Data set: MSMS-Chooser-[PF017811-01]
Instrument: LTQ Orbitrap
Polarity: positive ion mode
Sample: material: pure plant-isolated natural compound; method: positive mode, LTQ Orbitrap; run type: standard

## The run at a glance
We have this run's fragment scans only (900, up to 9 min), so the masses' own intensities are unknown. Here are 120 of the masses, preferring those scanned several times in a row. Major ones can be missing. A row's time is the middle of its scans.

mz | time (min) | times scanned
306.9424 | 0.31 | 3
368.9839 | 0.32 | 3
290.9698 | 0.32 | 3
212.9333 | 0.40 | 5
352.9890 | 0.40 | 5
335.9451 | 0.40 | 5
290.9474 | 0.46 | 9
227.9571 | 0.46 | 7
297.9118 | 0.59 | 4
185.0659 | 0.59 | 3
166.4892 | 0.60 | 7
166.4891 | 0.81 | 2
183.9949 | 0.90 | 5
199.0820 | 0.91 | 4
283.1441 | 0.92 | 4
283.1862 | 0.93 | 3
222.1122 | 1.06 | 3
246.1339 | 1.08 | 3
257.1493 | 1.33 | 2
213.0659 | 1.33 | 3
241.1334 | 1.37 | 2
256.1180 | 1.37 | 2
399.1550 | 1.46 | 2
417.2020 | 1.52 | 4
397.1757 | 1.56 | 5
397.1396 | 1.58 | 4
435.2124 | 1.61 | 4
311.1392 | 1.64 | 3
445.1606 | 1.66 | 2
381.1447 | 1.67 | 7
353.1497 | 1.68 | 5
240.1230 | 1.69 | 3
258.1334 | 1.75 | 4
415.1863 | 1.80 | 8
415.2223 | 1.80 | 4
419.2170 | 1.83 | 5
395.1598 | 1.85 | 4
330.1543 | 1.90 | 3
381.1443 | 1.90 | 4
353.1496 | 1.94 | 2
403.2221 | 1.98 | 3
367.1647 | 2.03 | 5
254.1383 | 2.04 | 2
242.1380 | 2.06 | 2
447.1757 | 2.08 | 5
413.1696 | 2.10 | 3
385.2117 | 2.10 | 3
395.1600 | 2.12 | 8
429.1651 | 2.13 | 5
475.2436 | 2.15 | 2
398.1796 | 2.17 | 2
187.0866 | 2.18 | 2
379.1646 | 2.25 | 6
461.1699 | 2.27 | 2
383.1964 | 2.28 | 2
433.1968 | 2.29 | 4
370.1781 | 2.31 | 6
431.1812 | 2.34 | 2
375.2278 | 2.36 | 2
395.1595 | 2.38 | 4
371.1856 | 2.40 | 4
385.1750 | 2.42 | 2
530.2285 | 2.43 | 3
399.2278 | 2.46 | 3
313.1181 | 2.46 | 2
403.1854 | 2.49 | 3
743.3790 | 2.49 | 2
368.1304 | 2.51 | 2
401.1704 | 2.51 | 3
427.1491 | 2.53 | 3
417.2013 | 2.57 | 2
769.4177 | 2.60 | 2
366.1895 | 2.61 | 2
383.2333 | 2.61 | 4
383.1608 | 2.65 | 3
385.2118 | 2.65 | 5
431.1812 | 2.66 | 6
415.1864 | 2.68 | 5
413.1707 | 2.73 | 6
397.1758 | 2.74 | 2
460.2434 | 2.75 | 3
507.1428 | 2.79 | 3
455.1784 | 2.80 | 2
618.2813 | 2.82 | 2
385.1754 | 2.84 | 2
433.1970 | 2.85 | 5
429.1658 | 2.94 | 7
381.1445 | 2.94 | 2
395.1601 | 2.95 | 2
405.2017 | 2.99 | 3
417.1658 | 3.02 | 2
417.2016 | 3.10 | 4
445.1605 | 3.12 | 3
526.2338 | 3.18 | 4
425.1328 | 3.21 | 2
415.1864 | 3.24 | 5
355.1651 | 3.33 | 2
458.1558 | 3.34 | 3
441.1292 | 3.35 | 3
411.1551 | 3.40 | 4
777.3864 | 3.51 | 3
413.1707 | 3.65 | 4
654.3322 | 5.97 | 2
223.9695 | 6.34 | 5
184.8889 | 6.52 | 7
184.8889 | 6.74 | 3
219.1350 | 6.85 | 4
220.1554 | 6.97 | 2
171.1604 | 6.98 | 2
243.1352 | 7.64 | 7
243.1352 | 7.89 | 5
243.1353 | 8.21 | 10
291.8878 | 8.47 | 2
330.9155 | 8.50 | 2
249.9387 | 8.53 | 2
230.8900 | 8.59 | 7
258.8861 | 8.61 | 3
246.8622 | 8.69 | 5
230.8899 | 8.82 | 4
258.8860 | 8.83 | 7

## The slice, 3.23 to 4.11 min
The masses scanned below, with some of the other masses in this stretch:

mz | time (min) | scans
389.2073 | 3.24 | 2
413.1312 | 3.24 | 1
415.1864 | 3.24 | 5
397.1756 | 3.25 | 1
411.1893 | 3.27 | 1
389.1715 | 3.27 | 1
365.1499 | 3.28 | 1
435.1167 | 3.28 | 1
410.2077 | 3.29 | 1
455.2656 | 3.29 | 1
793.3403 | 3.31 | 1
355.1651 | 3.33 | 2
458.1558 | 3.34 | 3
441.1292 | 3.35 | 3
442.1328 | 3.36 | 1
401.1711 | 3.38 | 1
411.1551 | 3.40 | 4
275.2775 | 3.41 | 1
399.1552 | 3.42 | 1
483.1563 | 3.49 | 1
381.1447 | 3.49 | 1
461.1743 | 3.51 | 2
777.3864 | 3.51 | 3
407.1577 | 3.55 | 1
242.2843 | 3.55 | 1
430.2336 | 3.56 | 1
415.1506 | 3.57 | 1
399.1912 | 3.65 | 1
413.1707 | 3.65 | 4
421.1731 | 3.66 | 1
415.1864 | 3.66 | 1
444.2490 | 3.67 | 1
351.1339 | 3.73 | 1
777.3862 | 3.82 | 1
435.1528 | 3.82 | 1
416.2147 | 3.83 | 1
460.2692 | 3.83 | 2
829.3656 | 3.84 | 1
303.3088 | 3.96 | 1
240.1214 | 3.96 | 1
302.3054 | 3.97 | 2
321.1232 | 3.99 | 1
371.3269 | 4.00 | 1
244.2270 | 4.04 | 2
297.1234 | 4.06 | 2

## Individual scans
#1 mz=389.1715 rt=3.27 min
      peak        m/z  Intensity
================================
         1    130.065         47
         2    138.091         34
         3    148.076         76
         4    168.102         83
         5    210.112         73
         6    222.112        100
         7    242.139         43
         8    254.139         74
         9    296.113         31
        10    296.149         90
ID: Tentative composition C20H25N2O6+.
Annotated peaks: 296.149 = C15H22NO5+ (C5H3NO lost); 296.113 = C14H18NO6+ (C6H7N lost); 254.139 = C13H20NO4+; 242.139 = C12H20NO4+; 222.112 = C12H16NO3+; 210.112 = C11H16NO3+; 168.102 = C9H14NO2+; 148.076 = C9H10NO+; 138.091 = C8H12NO+; 130.065 = C9H8N+

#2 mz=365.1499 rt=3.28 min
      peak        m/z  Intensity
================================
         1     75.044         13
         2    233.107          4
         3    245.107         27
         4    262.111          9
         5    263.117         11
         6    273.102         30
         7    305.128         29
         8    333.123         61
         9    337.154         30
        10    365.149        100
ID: Ion formula C21H21N2O4+; adduct and structure open.
Annotated peaks: 365.149 = C21H21N2O4+ (precursor); 337.154 = C20H21N2O3+ (CO lost); 333.123 = C20H17N2O3+ (CH4O lost); 305.128 = C19H17N2O2+ (C2H4O2 lost); 273.102 = C18H13N2O+ (C3H8O3 lost); 263.117 = C17H15N2O+; 262.111 = C17H14N2O+•; 245.107 = C17H13N2+; 233.107 = C16H13N2+; 75.044 = C3H7O2+

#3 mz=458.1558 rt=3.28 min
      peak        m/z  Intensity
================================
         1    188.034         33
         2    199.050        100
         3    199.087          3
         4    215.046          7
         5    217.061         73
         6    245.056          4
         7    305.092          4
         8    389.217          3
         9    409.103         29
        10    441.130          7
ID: Tentative composition C22H24N3O8+.
Annotated peaks: 441.130 = C22H21N2O8+ (NH3 lost); 409.103 = C21H17N2O7+; 245.056 = C12H9N2O4+; 217.061 = C11H9N2O3+; 215.046 = C11H7N2O3+; 199.050 = C11H7N2O2+; 188.034 = C10H6NO3+

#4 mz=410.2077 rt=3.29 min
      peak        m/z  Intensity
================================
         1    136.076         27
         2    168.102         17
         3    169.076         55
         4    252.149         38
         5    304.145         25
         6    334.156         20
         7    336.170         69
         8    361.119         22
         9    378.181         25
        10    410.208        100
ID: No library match. Tentative formulas, best first: C23H28N3O4+, score 0.74. If right, neutral C23H27N3O4, [M+H]+. Assuming C23H28N3O4+: assigned ions: 378.181 C22H24N3O3+, 336.170 C20H22N3O2+, 334.156 C20H20N3O2+, 304.145 C19H18N3O+, 252.149 C16H18N3+, 169.076 C11H9N2+, 168.102 C9H14NO2+, 136.076 C8H10NO+. Mass differences fit CH4O to 378.181.

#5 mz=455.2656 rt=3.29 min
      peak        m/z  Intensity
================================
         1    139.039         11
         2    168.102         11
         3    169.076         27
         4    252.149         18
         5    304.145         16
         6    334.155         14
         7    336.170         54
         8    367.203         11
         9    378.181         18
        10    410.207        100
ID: Tentative composition C25H35N4O4+.
Annotated peaks: 410.207 = C23H28N3O4+ (C2H7N lost); 378.181 = C22H24N3O3+; 367.203 = C22H27N2O3+ (C3H8N2O lost); 336.170 = C20H22N3O2+; 334.155 = C22H22O3+•; 304.145 = C21H20O2+•; 252.149 = C16H18N3+; 169.076 = C11H9N2+; 168.102 = C9H14NO2+; 139.039 = C7H7O3+
Candidates for C25H34N4O4 [M+H]+, with the chance of each: COc1cc(-c2cn(C)c(=O)c3cnc(NCCCCCO)cc23)c(OC)cc1CN(C)C: 0.10; CC1CN(C(C)CO)C(=O)Cc2cc(NC(=O)Nc3ccccc3)ccc2OC1CN(C)C: 0.05; not listed: 0.85

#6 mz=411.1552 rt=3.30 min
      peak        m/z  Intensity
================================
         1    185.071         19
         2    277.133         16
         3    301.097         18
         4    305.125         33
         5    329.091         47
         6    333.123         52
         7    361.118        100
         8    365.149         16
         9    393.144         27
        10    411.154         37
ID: Ion C22H23N2O6+, likely [M+H]+ of C22H22N2O6; structure open.
Annotated peaks: 411.154 = C22H23N2O6+ (precursor); 393.144 = C22H21N2O5+ (H2O lost); 365.149 = C21H21N2O4+ (CH2O2 lost); 361.118 = C21H17N2O4+; 333.123 = C20H17N2O3+ (C2H6O3 lost); 329.091 = C20H13N2O3+; 305.125 = C16H19NO5+•; 301.097 = C19H13N2O2+; 277.133 = C18H17N2O+; 185.071 = C11H9N2O+

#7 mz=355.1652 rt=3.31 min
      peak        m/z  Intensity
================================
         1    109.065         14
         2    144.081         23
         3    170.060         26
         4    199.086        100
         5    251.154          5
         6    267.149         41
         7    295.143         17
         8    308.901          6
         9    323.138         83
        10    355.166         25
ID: Ion formula C20H23N2O4+; adduct and structure open.
Annotated peaks: 355.166 = C20H23N2O4+ (precursor); 323.138 = C19H19N2O3+ (CH4O lost); 295.143 = C18H19N2O2+ (C2H4O2 lost); 267.149 = C17H19N2O+ (C3H4O3 lost); 251.154 = C17H19N2+; 199.086 = C12H11N2O+; 170.060 = C11H8NO+; 144.081 = C10H10N+; 109.065 = C7H9O+

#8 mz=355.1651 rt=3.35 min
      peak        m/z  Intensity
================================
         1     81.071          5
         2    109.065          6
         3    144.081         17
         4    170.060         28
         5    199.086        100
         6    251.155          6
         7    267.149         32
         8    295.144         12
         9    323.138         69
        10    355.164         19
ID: Ion formula C20H23N2O4+; adduct and structure open.
Annotated peaks: 355.164 = C20H23N2O4+ (precursor); 323.138 = C19H19N2O3+ (CH4O lost); 295.144 = C18H19N2O2+ (C2H4O2 lost); 267.149 = C17H19N2O+ (C3H4O3 lost); 251.155 = C17H19N2+; 199.086 = C12H11N2O+; 170.060 = C11H8NO+; 144.081 = C10H10N+; 109.065 = C7H9O+; 81.071 = C6H9+

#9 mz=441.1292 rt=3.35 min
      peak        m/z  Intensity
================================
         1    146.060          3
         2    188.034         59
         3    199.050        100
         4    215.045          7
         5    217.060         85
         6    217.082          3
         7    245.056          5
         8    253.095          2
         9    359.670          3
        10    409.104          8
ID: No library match. Tentative formulas, best first: C22H21N2O8+, score 0.60. Assuming C22H21N2O8+: fragments: 409.104 C21H17N2O7+, 245.056 C12H9N2O4+, 217.060 C11H9N2O3+, 215.045 C11H7N2O3+, 199.050 C11H7N2O2+, 188.034 C10H6NO3+.

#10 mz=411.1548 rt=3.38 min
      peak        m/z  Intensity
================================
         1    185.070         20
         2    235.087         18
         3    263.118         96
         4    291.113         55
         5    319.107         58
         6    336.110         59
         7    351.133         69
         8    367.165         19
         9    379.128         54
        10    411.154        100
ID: Ion C22H23N2O6+, likely [M+H]+ of C22H22N2O6; structure open.
Annotated peaks: 411.154 = C22H23N2O6+ (precursor); 379.128 = C21H19N2O5+ (CH4O lost); 367.165 = C21H23N2O4+ (CO2 lost); 351.133 = C20H19N2O4+ (C2H4O2 lost); 336.110 = C19H16N2O4+•; 319.107 = C19H15N2O3+ (C3H8O3 lost); 291.113 = C18H15N2O2+; 263.118 = C17H15N2O+; 235.087 = C15H11N2O+; 185.070 = C11H9N2O+

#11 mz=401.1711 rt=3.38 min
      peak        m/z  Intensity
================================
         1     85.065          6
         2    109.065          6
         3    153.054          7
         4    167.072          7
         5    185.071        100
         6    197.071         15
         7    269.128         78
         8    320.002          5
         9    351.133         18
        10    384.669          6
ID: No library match. Tentative formulas, best first: C21H25N2O6+, score 0.62. If right, neutral C21H24N2O6, [M+H]+. Assuming C21H25N2O6+: peaks explained: 351.133 C20H19N2O4+, 269.128 C16H17N2O2+, 197.071 C12H9N2O+, 185.071 C11H9N2O+, 153.054 C8H9O3+, 109.065 C7H9O+, 85.065 C5H9O+. Mass differences fit C5H8O4 to 269.128.

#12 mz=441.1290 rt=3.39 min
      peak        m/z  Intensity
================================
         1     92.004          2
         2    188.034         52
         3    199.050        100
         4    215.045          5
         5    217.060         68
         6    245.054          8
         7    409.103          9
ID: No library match. Tentative formulas, best first: C22H21N2O8+, score 0.59. If right, neutral C22H20N2O8, [M+H]+. Assuming C22H21N2O8+: peaks explained: 409.103 C21H17N2O7+, 217.060 C11H9N2O3+, 215.045 C11H7N2O3+, 199.050 C11H7N2O2+, 188.034 C10H6NO3+.

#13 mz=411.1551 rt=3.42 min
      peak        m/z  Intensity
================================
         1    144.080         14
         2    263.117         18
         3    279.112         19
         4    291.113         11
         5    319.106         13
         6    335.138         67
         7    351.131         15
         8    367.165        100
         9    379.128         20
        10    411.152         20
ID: Tentative composition C22H23N2O6+.
Annotated peaks: 411.152 = C22H23N2O6+ (precursor); 379.128 = C21H19N2O5+ (CH4O lost); 367.165 = C21H23N2O4+ (CO2 lost); 335.138 = C20H19N2O3+ (C2H4O3 lost); 319.106 = C19H15N2O3+ (C3H8O3 lost); 291.113 = C18H15N2O2+; 279.112 = C17H15N2O2+; 263.117 = C17H15N2O+; 144.080 = C10H10N+

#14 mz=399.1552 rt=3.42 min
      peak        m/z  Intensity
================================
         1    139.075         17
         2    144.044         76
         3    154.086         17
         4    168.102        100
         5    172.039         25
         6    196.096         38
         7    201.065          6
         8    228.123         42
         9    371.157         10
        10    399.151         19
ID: Tentative composition C21H23N2O6+. Another ion of the same compound would help confirm this.
Annotated peaks: 399.151 = C21H23N2O6+ (precursor); 228.123 = C11H18NO4+; 201.065 = C11H9N2O2+; 196.096 = C10H14NO3+; 172.039 = C10H6NO2+; 168.102 = C9H14NO2+; 154.086 = C8H12NO2+; 144.044 = C9H6NO+; 139.075 = C8H11O2+

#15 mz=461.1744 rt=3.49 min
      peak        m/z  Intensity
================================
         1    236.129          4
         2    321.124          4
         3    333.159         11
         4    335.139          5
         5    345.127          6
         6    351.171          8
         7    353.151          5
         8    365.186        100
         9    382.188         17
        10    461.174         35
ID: Tentative composition C23H29N2O6S+.
Annotated peaks: 461.174 = C23H29N2O6S+ (precursor); 382.188 = C22H26N2O4+•; 365.186 = C22H25N2O3+ (CH4O3S lost); 351.171 = C21H23N2O3+; 345.127 = C18H21N2O3S+; 335.139 = C20H19N2O3+; 333.159 = C21H21N2O2+

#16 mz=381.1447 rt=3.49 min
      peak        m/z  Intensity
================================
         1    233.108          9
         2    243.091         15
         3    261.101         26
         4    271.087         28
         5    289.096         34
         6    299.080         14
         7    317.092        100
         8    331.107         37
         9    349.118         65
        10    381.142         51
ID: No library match. Tentative formulas, best first: C21H21N2O5+, score 0.82. If right, neutral C21H20N2O5, [M+H]+. Assuming C21H21N2O5+: fragment formulas: 349.118 C20H17N2O4+, 331.107 C20H15N2O3+, 317.092 C19H13N2O3+, 299.080 C19H11N2O2+, 289.096 C18H13N2O2+, 271.087 C18H11N2O+, 261.101 C17H13N2O+, 243.091 C17H11N2+, 233.108 C16H13N2+. Mass differences fit CH4O to 349.118.

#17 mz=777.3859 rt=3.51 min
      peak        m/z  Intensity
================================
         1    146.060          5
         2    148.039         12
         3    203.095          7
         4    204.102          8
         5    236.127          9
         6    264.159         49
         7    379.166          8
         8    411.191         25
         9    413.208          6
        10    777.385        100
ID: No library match. No confident formula.

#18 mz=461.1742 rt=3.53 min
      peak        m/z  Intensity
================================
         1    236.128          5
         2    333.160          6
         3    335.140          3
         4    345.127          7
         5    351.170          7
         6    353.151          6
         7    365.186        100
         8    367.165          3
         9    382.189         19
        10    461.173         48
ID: Tentative composition C23H29N2O6S+.
Annotated peaks: 461.173 = C23H29N2O6S+ (precursor); 382.189 = C22H26N2O4+•; 365.186 = C22H25N2O3+ (CH4O3S lost); 353.151 = C20H21N2O4+; 351.170 = C21H23N2O3+; 345.127 = C18H21N2O3S+; 333.160 = C21H21N2O2+; 236.128 = C13H18NO3+

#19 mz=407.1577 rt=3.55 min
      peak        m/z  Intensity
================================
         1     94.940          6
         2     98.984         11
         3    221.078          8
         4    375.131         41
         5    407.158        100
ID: Ion formula C21H24N2NaO5+; adduct and structure open.
Annotated peaks: 407.158 = C21H24N2NaO5+ (precursor); 375.131 = C20H20N2NaO4+ (CH4O lost); 221.078 = C10H14NaO4+

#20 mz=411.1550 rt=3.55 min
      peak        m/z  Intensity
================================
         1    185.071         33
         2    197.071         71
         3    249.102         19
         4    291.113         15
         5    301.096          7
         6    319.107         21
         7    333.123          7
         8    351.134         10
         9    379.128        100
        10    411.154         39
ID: Tentative composition C22H23N2O6+.
Annotated peaks: 411.154 = C22H23N2O6+ (precursor); 379.128 = C21H19N2O5+ (CH4O lost); 351.134 = C20H19N2O4+ (C2H4O2 lost); 333.123 = C20H17N2O3+ (C2H6O3 lost); 319.107 = C19H15N2O3+ (C3H8O3 lost); 301.096 = C19H13N2O2+; 291.113 = C18H15N2O2+; 249.102 = C16H13N2O+; 197.071 = C12H9N2O+; 185.071 = C11H9N2O+

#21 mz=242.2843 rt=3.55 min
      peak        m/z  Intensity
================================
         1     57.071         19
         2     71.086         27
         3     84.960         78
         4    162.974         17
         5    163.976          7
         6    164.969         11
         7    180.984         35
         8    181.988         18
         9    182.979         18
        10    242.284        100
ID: Ion formula C16H36N+; adduct and structure open. Much of the strong signal is not assigned to this ion.

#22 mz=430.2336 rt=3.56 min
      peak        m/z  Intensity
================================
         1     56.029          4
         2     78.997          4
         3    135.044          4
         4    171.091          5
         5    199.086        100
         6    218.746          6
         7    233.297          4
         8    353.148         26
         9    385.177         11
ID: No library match. Tentative formulas, best first: C23H32N3O5+, score 0.61. If right, neutral C23H31N3O5, [M+H]+. Assuming C23H32N3O5+: assigned ions: 385.177 C21H25N2O5+, 353.148 C20H21N2O4+, 199.086 C12H11N2O+, 171.091 C11H11N2+.

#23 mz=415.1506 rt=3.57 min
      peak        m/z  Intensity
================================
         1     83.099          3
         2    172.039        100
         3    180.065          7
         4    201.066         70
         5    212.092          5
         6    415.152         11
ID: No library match. Tentative formulas, best first: C21H23N2O7+, score 0.49.

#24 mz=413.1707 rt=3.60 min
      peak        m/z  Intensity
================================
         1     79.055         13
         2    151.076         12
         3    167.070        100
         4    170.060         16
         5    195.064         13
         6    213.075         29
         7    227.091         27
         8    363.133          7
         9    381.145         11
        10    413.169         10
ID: Ion C22H25N2O6+, likely [M+H]+ of C22H24N2O6; structure open.
Annotated peaks: 413.169 = C22H25N2O6+ (precursor); 381.145 = C21H21N2O5+ (CH4O lost); 363.133 = C21H19N2O4+; 227.091 = C11H15O5+; 213.075 = C10H13O5+; 195.064 = C10H11O4+; 170.060 = C11H8NO+; 167.070 = C9H11O3+; 151.076 = C9H11O2+; 79.055 = C6H7+

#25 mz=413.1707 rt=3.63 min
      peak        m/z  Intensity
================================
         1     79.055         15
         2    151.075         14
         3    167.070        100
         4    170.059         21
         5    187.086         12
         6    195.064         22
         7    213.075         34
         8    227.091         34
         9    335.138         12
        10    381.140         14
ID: Ion C22H25N2O6+, likely [M+H]+ of C22H24N2O6; structure open.
Annotated peaks: 335.138 = C20H19N2O3+ (C2H6O3 lost); 227.091 = C11H15O5+; 213.075 = C10H13O5+; 195.064 = C10H11O4+; 187.086 = C11H11N2O+; 170.059 = C11H8NO+; 167.070 = C9H11O3+; 151.075 = C9H11O2+; 79.055 = C6H7+

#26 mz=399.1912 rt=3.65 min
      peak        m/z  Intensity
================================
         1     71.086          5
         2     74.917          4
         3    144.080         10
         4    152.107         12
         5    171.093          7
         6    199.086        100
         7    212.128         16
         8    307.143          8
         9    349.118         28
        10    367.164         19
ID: Tentative composition C22H27N2O5+. Another ion of the same compound would help confirm this.
Annotated peaks: 367.164 = C21H23N2O4+ (CH4O lost); 307.143 = C19H19N2O2+ (C3H8O3 lost); 212.128 = C11H18NO3+; 199.086 = C12H11N2O+; 152.107 = C9H14NO+; 144.080 = C10H10N+; 71.086 = C5H11+

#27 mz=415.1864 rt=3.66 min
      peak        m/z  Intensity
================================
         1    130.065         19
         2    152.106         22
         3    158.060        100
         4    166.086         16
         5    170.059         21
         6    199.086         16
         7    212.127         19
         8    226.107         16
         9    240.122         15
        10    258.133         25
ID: Ion C22H27N2O6+, likely [M+H]+ of C22H26N2O6; structure open.
Annotated peaks: 258.133 = C12H20NO5+; 240.122 = C12H18NO4+; 226.107 = C11H16NO4+; 212.127 = C11H18NO3+; 199.086 = C12H11N2O+; 170.059 = C11H8NO+; 166.086 = C9H12NO2+; 158.060 = C10H8NO+; 152.106 = C9H14NO+; 130.065 = C9H8N+

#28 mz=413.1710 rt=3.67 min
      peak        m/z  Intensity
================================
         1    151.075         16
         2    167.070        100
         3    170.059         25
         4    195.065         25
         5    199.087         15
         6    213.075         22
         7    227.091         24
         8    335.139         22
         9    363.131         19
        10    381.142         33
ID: Ion C22H25N2O6+, likely [M+H]+ of C22H24N2O6; structure open.
Annotated peaks: 381.142 = C21H21N2O5+ (CH4O lost); 335.139 = C20H19N2O3+ (C2H6O3 lost); 227.091 = C11H15O5+; 213.075 = C10H13O5+; 199.087 = C12H11N2O+; 195.065 = C10H11O4+; 170.059 = C11H8NO+; 167.070 = C9H11O3+; 151.075 = C9H11O2+

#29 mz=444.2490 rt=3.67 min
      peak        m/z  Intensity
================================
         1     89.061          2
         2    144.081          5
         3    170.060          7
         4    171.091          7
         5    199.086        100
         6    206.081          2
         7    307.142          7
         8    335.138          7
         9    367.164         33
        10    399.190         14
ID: [M+H]+ of C24H33N3O5; a weak lead is COC(=O)C(CC(C)C)NC(=O)C1Cc2c([nH]c3ccccc23)CN1C(=O)OC(C)(C)C or something close to it.
Annotated peaks: 399.190 = C22H27N2O5+ (C2H7N lost); 367.164 = C21H23N2O4+; 199.086 = C12H11N2O+; 171.091 = C11H11N2+; 170.060 = C11H8NO+; 144.081 = C10H10N+

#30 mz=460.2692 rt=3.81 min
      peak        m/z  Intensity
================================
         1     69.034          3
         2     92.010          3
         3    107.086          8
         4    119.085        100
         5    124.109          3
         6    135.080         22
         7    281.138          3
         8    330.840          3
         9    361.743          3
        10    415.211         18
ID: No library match. Tentative formulas, best first: C26H38NO6+, score 0.77. Assuming C26H38NO6+: assigned product ions: 415.211 C24H31O6+, 135.080 C9H11O+, 119.085 C9H11+, 107.086 C8H11+. Mass differences fit C2H7N to 415.211.

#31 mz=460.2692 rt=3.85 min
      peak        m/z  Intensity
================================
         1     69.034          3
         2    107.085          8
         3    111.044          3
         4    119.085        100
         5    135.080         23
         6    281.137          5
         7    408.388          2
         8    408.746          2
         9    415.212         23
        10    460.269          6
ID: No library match. Tentative formulas, best first: C26H38NO6+, score 0.81. Assuming C26H38NO6+: assigned product ions: 415.212 C24H31O6+, 281.137 C15H21O5+, 135.080 C9H11O+, 119.085 C9H11+, 107.085 C8H11+. Mass differences fit C2H7N to 415.212.

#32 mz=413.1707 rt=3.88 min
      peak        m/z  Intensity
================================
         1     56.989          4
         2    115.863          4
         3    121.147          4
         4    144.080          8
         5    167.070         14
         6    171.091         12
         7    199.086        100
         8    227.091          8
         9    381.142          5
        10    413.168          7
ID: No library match. Tentative formulas, best first: C22H25N2O6+, score 0.74. If right, neutral C22H24N2O6, [M+H]+. Assuming C22H25N2O6+: fragments: 227.091 C11H15O5+, 199.086 C12H11N2O+, 171.091 C11H11N2+, 167.070 C9H11O3+, 144.080 C10H10N+.

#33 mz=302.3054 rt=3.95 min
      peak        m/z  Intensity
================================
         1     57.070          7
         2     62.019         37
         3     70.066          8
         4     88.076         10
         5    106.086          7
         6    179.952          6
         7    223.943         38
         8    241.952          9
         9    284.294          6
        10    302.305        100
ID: Ion formula C18H40NO2+; adduct and structure open.

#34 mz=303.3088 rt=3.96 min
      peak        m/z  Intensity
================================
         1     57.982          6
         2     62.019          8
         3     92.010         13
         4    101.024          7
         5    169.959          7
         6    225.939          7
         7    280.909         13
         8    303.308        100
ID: Ion formula C18H40NO2+; adduct and structure open. What was isolated is the M+1 isotope of that ion.

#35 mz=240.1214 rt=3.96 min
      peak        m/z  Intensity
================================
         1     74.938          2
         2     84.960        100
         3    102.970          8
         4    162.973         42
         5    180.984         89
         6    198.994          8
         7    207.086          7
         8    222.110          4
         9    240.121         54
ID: Reads as inorganic or metal-containing ion.

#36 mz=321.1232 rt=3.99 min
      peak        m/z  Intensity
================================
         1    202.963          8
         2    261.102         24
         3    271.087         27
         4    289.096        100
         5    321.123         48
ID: Ion C19H17N2O3+, likely [M+H]+ of C19H16N2O3; structure open.
Annotated peaks: 321.123 = C19H17N2O3+ (precursor); 289.096 = C18H13N2O2+ (CH4O lost); 271.087 = C18H11N2O+; 261.102 = C17H13N2O+ (C2H4O2 lost)

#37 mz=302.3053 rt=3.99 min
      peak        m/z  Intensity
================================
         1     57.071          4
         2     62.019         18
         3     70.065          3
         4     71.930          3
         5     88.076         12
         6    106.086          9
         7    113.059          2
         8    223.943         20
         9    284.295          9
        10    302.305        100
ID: Ion formula C18H40NO2+; adduct and structure open.

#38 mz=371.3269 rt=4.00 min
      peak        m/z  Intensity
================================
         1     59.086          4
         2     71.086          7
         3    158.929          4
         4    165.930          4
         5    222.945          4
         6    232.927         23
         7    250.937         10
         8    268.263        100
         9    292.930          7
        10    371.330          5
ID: Tentative composition C21H43N2O3+.
Annotated peaks: 371.330 = C21H43N2O3+ (precursor); 268.263 = C17H34NO+; 71.086 = C5H11+

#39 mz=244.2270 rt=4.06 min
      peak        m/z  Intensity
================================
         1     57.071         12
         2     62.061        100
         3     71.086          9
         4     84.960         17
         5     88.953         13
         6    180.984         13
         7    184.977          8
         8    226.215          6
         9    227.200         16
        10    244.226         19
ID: Level 3: NAE 12:0 | C14H29NO2 | [M+H]+. Branching and the place of the chain on the backbone are not determined.
Annotated peaks: 244.226 = C14H30NO2+ (precursor); 227.200 = C14H27O2+ (NH3 lost); 71.086 = C5H11+; 62.061 = C2H8NO+; 57.071 = C4H9+

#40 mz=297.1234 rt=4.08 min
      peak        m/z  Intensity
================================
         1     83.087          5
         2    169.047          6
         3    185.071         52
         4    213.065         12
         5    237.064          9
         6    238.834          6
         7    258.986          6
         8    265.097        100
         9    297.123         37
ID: Ion C17H17N2O3+, likely [M+H]+ of C17H16N2O3; structure open. Class: Harmala alkaloids.
Annotated peaks: 297.123 = C17H17N2O3+ (precursor); 265.097 = C16H13N2O2+ (CH4O lost); 213.065 = C12H9N2O2+ (C5H8O lost); 185.071 = C11H9N2O+
Candidates for C17H16N2O3 [M+H]+, with the chance of each: CCC(C(=O)OC)C(=O)c1nccc2c1[nH]c1ccccc12 (in silico): 0.09; COC(=O)C(C)CC(=O)c1nccc2c1[nH]c1ccccc12 (in silico): 0.03; COC(=O)CCCC(=O)c1nccc2c1[nH]c1ccccc12 (in silico): 0.03; not listed: 0.85

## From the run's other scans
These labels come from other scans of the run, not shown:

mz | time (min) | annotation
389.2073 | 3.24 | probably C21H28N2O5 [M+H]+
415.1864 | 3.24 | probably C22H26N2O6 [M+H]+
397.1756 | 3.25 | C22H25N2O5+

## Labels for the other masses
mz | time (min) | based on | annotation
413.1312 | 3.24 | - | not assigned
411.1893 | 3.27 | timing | probably [M+Na]+ of the molecule that gives 389.2073 (C21H28N2O5)
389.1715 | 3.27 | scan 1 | tentatively C20H25N2O6+
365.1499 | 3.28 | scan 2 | C21H21N2O4+
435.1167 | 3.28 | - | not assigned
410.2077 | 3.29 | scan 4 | not assigned
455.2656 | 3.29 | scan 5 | tentatively C25H35N4O4+
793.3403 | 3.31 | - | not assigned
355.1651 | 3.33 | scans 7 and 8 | C20H23N2O4+
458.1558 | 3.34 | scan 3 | tentatively C22H24N3O8+
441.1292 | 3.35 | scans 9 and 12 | not assigned
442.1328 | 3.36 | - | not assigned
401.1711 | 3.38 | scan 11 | not assigned
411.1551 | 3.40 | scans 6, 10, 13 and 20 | probably C22H22N2O6 [M+H]+
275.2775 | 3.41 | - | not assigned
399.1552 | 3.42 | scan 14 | tentatively C21H23N2O6+
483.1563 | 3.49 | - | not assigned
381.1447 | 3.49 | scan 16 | not assigned
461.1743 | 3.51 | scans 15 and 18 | tentatively C23H29N2O6S+
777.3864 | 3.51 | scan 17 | not assigned
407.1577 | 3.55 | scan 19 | C21H24N2NaO5+
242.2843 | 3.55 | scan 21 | probably C16H36N+ (the spectrum may be mixed)
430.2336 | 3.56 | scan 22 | not assigned
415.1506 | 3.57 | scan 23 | not assigned
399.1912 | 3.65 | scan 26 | tentatively C22H27N2O5+
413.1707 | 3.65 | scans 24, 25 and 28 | probably C22H24N2O6 [M+H]+
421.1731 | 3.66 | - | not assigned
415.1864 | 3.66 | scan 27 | probably C22H26N2O6 [M+H]+
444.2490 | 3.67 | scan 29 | tentatively COC(=O)C(CC(C)C)NC(=O)C1Cc2c([nH]c3ccccc23)CN1C(=O)OC(C)(C)C or an isomer, C24H33N3O5 [M+H]+
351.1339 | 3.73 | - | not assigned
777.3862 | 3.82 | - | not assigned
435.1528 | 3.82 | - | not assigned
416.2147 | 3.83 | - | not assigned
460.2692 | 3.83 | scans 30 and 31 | not assigned
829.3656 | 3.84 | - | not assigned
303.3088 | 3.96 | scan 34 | perhaps an isotope peak of C18H40NO2+
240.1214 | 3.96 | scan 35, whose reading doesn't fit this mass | not assigned
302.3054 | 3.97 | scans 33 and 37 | probably C18H40NO2+
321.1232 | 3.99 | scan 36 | probably C19H16N2O3 [M+H]+
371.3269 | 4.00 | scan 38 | tentatively C21H43N2O3+
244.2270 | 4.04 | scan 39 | NAE 12:0, C14H29NO2 [M+H]+
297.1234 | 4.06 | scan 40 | probably C17H16N2O3 [M+H]+

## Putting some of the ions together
- At 3.24 min, 2 masses probably come from one molecule, C21H28N2O5: 389.2073 [M+H]+ and 411.1893 [M+Na]+.